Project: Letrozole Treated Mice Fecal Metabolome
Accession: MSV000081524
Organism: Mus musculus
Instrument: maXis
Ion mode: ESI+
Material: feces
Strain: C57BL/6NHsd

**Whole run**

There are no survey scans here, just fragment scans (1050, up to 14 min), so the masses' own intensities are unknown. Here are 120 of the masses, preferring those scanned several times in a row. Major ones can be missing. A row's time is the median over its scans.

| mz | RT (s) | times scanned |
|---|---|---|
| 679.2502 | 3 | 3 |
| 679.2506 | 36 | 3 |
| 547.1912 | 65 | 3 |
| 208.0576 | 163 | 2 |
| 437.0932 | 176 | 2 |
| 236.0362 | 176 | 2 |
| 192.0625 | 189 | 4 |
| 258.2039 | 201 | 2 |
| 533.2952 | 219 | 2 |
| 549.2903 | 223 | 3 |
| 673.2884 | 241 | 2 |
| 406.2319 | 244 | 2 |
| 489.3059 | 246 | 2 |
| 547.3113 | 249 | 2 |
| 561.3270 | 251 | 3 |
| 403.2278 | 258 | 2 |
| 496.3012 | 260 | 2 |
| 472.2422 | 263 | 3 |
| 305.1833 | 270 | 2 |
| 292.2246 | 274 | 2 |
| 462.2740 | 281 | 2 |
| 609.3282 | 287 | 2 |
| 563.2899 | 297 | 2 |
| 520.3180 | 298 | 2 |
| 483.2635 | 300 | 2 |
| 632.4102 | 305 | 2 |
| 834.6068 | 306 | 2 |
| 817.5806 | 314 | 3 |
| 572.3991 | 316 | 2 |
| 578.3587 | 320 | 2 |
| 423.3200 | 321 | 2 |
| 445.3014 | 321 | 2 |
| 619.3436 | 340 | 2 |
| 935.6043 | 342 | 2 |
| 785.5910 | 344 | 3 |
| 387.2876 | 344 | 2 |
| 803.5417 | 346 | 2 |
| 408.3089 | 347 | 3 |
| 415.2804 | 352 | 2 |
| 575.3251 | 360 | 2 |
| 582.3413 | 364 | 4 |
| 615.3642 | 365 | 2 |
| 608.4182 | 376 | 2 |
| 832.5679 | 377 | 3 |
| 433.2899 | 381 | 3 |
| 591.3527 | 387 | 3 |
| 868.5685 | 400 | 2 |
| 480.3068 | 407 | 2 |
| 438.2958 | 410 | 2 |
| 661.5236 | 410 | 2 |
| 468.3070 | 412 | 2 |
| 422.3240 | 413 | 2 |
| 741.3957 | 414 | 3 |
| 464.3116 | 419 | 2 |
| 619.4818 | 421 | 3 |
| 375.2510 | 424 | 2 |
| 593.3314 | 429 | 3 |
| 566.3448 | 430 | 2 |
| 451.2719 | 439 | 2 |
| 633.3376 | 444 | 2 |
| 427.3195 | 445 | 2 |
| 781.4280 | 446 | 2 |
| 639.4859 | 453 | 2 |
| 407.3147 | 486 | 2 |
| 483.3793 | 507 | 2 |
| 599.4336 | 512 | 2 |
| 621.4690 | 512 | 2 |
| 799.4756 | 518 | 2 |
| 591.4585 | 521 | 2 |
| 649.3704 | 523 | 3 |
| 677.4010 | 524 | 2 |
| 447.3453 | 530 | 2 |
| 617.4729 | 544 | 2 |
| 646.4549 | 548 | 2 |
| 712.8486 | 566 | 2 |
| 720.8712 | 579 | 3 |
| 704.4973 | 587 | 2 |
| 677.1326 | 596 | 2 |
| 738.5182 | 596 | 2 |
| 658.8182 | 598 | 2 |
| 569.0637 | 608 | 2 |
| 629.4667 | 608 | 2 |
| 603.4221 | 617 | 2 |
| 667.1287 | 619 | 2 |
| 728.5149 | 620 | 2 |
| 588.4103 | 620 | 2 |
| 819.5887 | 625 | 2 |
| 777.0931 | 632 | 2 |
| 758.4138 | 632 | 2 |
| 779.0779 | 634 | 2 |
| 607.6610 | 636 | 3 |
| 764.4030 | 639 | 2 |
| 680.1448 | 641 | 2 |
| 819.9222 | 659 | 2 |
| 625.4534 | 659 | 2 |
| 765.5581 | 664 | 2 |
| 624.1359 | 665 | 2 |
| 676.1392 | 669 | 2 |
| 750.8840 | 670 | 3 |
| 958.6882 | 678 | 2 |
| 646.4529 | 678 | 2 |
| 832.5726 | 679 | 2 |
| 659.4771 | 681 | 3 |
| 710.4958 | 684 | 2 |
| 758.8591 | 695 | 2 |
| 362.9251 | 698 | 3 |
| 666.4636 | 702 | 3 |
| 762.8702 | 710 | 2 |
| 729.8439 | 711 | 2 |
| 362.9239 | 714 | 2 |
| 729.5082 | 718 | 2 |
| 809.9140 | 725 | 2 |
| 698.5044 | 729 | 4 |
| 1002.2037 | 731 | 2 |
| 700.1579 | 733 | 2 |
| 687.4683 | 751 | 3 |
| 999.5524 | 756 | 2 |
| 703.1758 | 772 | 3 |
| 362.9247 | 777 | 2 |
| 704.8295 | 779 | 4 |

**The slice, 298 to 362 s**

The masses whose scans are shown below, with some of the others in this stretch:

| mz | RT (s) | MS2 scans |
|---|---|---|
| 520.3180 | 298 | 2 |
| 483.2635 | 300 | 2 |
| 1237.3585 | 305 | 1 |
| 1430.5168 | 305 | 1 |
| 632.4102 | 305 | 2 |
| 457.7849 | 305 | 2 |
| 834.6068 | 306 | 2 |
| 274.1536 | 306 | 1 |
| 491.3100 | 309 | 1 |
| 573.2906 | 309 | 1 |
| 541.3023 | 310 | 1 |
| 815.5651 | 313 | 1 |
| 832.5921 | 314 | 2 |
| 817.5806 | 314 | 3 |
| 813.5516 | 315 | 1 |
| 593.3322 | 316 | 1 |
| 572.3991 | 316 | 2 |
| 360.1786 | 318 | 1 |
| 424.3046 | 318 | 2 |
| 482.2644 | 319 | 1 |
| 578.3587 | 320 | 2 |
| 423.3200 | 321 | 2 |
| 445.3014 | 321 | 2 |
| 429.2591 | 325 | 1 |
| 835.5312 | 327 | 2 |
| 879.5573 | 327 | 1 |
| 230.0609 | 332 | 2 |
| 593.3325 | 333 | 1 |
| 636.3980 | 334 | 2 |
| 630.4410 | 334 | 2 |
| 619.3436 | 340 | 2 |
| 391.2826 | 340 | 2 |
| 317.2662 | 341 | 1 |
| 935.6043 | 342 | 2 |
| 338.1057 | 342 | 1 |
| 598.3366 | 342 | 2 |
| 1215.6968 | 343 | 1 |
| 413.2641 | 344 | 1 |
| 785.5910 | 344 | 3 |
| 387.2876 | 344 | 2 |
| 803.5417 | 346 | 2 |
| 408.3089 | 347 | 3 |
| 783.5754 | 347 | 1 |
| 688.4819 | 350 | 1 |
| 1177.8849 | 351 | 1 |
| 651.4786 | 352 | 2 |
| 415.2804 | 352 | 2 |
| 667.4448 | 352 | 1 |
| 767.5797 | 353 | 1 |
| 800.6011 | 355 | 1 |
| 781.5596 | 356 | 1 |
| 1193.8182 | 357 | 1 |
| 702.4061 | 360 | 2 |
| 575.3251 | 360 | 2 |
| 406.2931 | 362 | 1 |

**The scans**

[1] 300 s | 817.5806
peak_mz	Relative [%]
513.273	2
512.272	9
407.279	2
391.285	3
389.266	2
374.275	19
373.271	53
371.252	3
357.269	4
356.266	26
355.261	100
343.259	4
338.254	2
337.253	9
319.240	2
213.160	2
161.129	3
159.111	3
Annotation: Ion formula C48H81O10+; adduct and structure open.
Peak assignments:
337.253 = C17H37O6+
355.261 = C24H35O2+
373.271 = C24H37O3+

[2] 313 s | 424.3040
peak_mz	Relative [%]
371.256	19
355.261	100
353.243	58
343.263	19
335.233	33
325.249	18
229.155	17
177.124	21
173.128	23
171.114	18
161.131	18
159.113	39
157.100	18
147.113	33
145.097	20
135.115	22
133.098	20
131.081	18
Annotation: Ion formula C24H42NO5+; adduct and structure open. A better scan would help confirm this.

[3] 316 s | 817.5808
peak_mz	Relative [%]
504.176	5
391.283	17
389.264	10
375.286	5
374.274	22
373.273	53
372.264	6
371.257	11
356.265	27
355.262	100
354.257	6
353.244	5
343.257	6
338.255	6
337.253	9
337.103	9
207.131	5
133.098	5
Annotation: Ion formula C48H81O10+; adduct and structure open.

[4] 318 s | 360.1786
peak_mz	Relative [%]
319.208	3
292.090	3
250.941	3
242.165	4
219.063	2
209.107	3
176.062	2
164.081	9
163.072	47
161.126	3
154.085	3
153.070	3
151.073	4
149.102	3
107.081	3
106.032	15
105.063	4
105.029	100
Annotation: Ion formula C20H26NO5+; adduct and structure open. A better scan would help confirm this. Much of the strong signal is not assigned to this ion.

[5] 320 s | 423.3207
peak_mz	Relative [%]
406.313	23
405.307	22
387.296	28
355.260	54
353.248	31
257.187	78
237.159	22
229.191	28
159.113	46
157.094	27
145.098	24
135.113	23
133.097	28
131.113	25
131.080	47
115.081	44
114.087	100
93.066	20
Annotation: Mass differences fit H2O to 405.307, 2 H2O to 387.296. No formula scored well. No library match.

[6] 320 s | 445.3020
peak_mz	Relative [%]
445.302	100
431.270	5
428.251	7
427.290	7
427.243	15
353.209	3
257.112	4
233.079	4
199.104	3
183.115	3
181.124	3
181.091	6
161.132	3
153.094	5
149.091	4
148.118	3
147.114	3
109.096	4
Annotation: Mass differences fit H2O to 427.290. No formula scored well. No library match.

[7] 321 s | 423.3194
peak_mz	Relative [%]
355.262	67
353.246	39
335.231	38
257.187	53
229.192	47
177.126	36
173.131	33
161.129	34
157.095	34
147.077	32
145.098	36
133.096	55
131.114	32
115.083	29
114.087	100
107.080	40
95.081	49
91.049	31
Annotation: Tentative composition C24H43N2O4+.
Peak assignments:
91.049 = C2H7N2O2+
107.080 = C3H11N2O2+
133.096 = C5H13N2O2+
157.095 = C7H13N2O2+
173.131 = C13H17+
177.126 = C12H17O+
229.192 = C17H25+
335.231 = C19H31N2O3+ (C5H12O lost)

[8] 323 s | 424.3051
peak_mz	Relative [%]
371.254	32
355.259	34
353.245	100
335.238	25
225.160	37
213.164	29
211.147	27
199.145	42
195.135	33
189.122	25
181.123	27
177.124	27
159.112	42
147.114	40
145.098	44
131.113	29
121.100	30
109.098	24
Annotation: Ion C24H42NO5+, likely [M+NH4]+ of C24H38O5; structure open.

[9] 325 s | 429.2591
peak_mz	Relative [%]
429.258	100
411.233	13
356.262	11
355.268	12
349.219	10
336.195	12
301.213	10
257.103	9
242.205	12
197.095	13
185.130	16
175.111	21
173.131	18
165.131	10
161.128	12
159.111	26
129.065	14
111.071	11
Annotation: Tentative composition C24H38NaO5+. Another ion of the same compound would help confirm this.

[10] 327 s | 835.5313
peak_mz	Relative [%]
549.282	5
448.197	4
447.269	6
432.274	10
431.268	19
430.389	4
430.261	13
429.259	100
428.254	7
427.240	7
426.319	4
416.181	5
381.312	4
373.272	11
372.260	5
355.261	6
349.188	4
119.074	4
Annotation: Ion formula C48H76NaO10+; adduct and structure open.
Peak assignments:
355.261 = C24H35O2+
373.272 = C24H37O3+
381.312 = C27H41O+

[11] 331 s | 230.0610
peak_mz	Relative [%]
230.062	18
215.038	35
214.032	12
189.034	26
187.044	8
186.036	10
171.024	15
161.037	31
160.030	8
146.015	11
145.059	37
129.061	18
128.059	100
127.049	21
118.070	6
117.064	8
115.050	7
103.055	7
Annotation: Tentative composition C13H12NOS+. The call may need more than this one scan. Much of the strong signal is not assigned to this ion.

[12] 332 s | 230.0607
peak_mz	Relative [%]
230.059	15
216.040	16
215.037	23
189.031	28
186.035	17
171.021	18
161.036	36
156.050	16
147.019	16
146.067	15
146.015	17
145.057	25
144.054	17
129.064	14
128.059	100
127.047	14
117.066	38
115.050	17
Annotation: No formula scored well. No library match.

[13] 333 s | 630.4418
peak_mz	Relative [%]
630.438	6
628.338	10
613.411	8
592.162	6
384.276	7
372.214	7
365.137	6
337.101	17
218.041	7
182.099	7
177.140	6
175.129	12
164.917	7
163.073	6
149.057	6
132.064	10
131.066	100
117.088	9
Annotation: Small ions: 132.064 C5H10NO3+. No formula scored well. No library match.

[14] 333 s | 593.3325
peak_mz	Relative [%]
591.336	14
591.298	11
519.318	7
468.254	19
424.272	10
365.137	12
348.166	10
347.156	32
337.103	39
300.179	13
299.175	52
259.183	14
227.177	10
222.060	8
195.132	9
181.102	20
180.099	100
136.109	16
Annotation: Tentative composition C33H45N4O6+.
Peak assignments:
180.099 = C10H14NO2+
195.132 = C7H19N2O4+
227.177 = C17H23+
299.175 = C23H23+
337.103 = C20H17O5+
347.156 = C18H23N2O5+
348.166 = C21H22N3O2+
424.272 = C29H34N3+
468.254 = C27H36N2O5+•
519.318 = C32H43N2O4+ (CH2N2O2 lost)
Chance of each structure:
Urobilinogen, CCC1=C(C)C(Cc2[nH]c(Cc3[nH]c(CC4NC(=O)C(C)=C4CC)c(C)c3CCC(=O)O)c(CCC(=O)O)c2C)NC1=O as [M+H]+ 46%
Cc1cccc(C(C(=O)Nc2c(C)cccc2C)N(CCO)C(=O)C(Cc2ccccc2)NC(=O)OC(C)(C)C)c1O as [M+NH4]+ 4%
none of these 50%

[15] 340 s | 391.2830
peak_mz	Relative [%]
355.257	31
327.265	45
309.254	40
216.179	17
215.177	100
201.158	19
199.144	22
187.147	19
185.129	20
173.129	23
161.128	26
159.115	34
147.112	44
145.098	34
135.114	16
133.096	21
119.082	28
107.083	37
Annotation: Ion formula C24H39O4+; adduct and structure open. A better scan would help confirm this. Much of the strong signal is not assigned to this ion.

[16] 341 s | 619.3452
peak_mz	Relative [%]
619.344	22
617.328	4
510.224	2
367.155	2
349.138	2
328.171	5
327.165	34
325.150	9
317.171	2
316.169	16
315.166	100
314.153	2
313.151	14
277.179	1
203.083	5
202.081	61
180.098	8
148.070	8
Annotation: Likely Stercobilinogen, CCC1C(=O)NC(Cc2[nH]c(Cc3[nH]c(CC4NC(=O)C(C)C4CC)c(C)c3CCC(=O)O)c(CCC(=O)O)c2C)C1C (C33H48N4O6, [M+Na]+).
Peak assignments:
148.070 = C4H10N3O3+
180.098 = C8H15NNaO2+
619.344 = C33H48N4NaO6+ (precursor)
Chance of each structure for C33H48N4O6 [M+Na]+:
Stercobilinogen, CCC1C(=O)NC(Cc2[nH]c(Cc3[nH]c(CC4NC(=O)C(C)C4CC)c(C)c3CCC(=O)O)c(CCC(=O)O)c2C)C1C 75%
none of these 25%

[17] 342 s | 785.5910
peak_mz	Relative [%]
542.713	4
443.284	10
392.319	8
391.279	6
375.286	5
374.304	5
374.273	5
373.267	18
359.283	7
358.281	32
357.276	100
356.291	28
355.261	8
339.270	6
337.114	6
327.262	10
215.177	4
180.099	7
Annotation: Ion formula C48H81O8+; adduct and structure open.
Peak assignments:
355.261 = C24H35O2+
357.276 = C24H37O2+
375.286 = C24H39O3+
391.279 = C24H39O4+

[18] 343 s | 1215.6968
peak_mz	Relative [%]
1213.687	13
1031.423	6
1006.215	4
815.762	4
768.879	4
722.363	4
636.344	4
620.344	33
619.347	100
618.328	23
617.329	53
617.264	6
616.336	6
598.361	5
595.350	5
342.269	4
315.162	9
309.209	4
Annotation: Appears at about the same time as scan 16, and together they fit one molecule, C33H48N4O6, as [M+Na]+ there and [2M+Na]+ here. The ion is then C66H96N8NaO12+.

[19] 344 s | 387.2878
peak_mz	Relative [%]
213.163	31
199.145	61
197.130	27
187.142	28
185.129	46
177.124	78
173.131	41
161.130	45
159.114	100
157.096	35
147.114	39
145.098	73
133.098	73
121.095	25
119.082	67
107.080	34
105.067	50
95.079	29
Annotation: Tentative composition C25H39O3+. Another ion of the same compound would help confirm this. Much of the strong signal is not assigned to this ion.

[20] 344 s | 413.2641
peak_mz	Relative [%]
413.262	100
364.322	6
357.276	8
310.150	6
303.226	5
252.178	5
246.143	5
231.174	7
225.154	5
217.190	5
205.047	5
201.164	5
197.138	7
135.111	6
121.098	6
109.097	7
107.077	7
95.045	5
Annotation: Tentative composition C24H38NaO4+. A better scan would help confirm this.

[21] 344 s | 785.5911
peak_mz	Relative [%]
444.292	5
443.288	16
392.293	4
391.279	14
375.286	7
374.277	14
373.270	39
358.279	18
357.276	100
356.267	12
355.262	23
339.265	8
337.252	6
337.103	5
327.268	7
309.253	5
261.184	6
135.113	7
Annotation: Ion formula C48H81O8+; adduct and structure open.
Peak assignments:
261.184 = C17H25O2+
309.253 = C23H33+
337.103 = C20H17O5+
339.265 = C24H35O+
356.267 = C24H36O2+•
357.276 = C24H37O2+
373.270 = C24H37O3+
374.277 = C24H38O3+•
375.286 = C24H39O3+
391.279 = C24H39O4+

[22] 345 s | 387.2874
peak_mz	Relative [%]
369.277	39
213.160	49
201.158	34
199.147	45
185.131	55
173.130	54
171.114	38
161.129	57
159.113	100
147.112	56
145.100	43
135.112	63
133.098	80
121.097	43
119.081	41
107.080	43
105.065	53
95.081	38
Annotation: Ion formula C25H39O3+; adduct and structure open. Another ion of the same compound would help confirm this. Much of the strong signal is not assigned to this ion.

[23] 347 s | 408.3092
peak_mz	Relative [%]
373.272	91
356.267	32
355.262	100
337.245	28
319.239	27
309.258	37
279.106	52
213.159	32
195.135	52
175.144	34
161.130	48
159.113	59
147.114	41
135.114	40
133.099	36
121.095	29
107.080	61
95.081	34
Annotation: Ion C24H42NO4+, likely [M+NH4]+ of C24H38O4; structure open. Much of the strong signal is not assigned to this ion.

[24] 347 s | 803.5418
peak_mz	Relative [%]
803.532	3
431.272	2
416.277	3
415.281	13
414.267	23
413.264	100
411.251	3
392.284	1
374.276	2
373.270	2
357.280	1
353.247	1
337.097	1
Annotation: Elutes with scan 23, and together they fit one molecule, C24H38O4, as [M+NH4]+ there and [2M+Na]+ here. That would make the ion C48H76NaO8+.
Peak assignments:
415.281 = C26H39O4+
803.532 = C48H76NaO8+ (precursor)

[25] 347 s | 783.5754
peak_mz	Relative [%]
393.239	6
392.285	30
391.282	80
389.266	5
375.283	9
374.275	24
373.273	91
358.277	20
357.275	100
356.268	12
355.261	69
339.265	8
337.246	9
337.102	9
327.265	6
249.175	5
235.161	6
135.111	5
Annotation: Tentative composition C48H79O8+.
Peak assignments:
327.265 = C23H35O+
337.102 = C20H17O5+
339.265 = C24H35O+
355.261 = C24H35O2+
356.268 = C24H36O2+•
357.275 = C24H37O2+
375.283 = C24H39O3+
389.266 = C24H37O4+
391.282 = C24H39O4+
393.239 = C26H33O3+
Chance of each structure for C48H78O8 [M+H]+:
CC(CCC(=O)OC1CCC2(C)C(C1)CC(O)C1C2CC(O)C2(C)C(C(C)CCC(=O)O)CCC12)C1CCC2C3CCC4CC(O)CCC4(C)C3CC(O)C12C 28%
CC(CCC(=O)O)C1CCC2C3C(O)CC4CC(OC(=O)CCC(C)C5CCC6C7C(O)CC8CC(O)CCC8(C)C7CC(O)C56C)CCC4(C)C3CCC12C 14%
CC(CCC(=O)OC1CCC2(C)C(C1)CC(O)C1C2CC(O)C2(C)C(C(C)CCC(=O)O)CCC12)C1CCC2C3C(O)CC4CC(O)CCC4(C)C3CCC12C 4%
none of these 54%

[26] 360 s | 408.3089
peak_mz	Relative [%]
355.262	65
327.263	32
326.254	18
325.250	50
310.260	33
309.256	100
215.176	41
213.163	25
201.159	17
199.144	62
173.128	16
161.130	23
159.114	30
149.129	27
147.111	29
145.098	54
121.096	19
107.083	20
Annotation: Ion formula C24H42NO4+; adduct and structure open. A better scan would help confirm this. Much of the strong signal is not assigned to this ion.

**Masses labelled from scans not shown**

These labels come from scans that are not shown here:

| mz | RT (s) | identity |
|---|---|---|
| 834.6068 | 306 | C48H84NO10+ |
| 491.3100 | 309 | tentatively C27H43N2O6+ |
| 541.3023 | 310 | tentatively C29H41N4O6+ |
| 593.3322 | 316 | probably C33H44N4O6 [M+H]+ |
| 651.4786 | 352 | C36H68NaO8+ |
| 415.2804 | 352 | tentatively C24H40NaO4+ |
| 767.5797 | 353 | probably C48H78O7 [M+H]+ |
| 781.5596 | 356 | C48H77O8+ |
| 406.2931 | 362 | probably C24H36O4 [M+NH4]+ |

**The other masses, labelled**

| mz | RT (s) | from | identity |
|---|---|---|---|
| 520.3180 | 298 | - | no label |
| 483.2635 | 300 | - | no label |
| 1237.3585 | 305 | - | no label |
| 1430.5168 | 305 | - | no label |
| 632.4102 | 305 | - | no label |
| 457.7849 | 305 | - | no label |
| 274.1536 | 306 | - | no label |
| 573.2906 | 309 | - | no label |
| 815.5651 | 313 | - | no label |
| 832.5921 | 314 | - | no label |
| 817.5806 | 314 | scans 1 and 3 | C48H81O10+ |
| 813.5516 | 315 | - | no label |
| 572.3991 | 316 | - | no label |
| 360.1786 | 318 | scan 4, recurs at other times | probably C20H26NO5+ (the spectrum may be mixed) (perhaps background, or a peak's tail) |
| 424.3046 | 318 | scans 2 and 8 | probably C24H38O5 [M+NH4]+ |
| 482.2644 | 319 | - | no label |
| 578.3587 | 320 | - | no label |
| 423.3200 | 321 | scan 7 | tentatively C24H43N2O4+ |
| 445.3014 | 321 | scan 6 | no label |
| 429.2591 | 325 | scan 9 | tentatively C24H38NaO5+ |
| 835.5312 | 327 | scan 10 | C48H76NaO10+ |
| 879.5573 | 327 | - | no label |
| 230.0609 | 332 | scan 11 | tentatively C13H12NOS+ (the spectrum may be mixed) |
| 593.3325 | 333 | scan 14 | tentatively C33H45N4O6+ |
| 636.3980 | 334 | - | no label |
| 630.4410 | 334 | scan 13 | no label |
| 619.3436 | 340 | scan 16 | likely Stercobilinogen, C33H48N4O6 [M+Na]+ |
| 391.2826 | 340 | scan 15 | probably C24H39O4+ (the spectrum may be mixed) |
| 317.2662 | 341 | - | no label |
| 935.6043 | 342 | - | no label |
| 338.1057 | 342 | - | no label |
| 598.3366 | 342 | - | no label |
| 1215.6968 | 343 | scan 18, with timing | probably [2M+Na]+ of the molecule that gives 619.3436 (likely Stercobilinogen) |
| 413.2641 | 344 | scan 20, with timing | probably [M+Na]+ of the molecule that gives 408.3089 (C24H38O4) |
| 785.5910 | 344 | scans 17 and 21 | C48H81O8+ |
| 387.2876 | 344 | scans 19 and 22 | tentatively C25H39O3+ (the spectrum may be mixed) |
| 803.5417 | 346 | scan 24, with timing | probably [2M+Na]+ of the molecule that gives 408.3089 (C24H38O4) |
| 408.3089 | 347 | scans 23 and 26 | probably C24H38O4 [M+NH4]+ (the spectrum may be mixed) |
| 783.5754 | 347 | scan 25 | tentatively C48H79O8+ |
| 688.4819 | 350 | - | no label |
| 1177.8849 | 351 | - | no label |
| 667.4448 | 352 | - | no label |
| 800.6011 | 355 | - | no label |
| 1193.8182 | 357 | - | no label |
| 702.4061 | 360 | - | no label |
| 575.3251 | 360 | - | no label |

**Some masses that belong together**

- At 340 s, 2 masses probably come from one molecule, likely Stercobilinogen (C33H48N4O6): 619.3436 [M+Na]+ and 1215.6968 [2M+Na]+.
- At 347 s, 3 masses probably come from one molecule, C24H38O4: 408.3089 [M+NH4]+, 413.2641 [M+Na]+ and 803.5417 [2M+Na]+.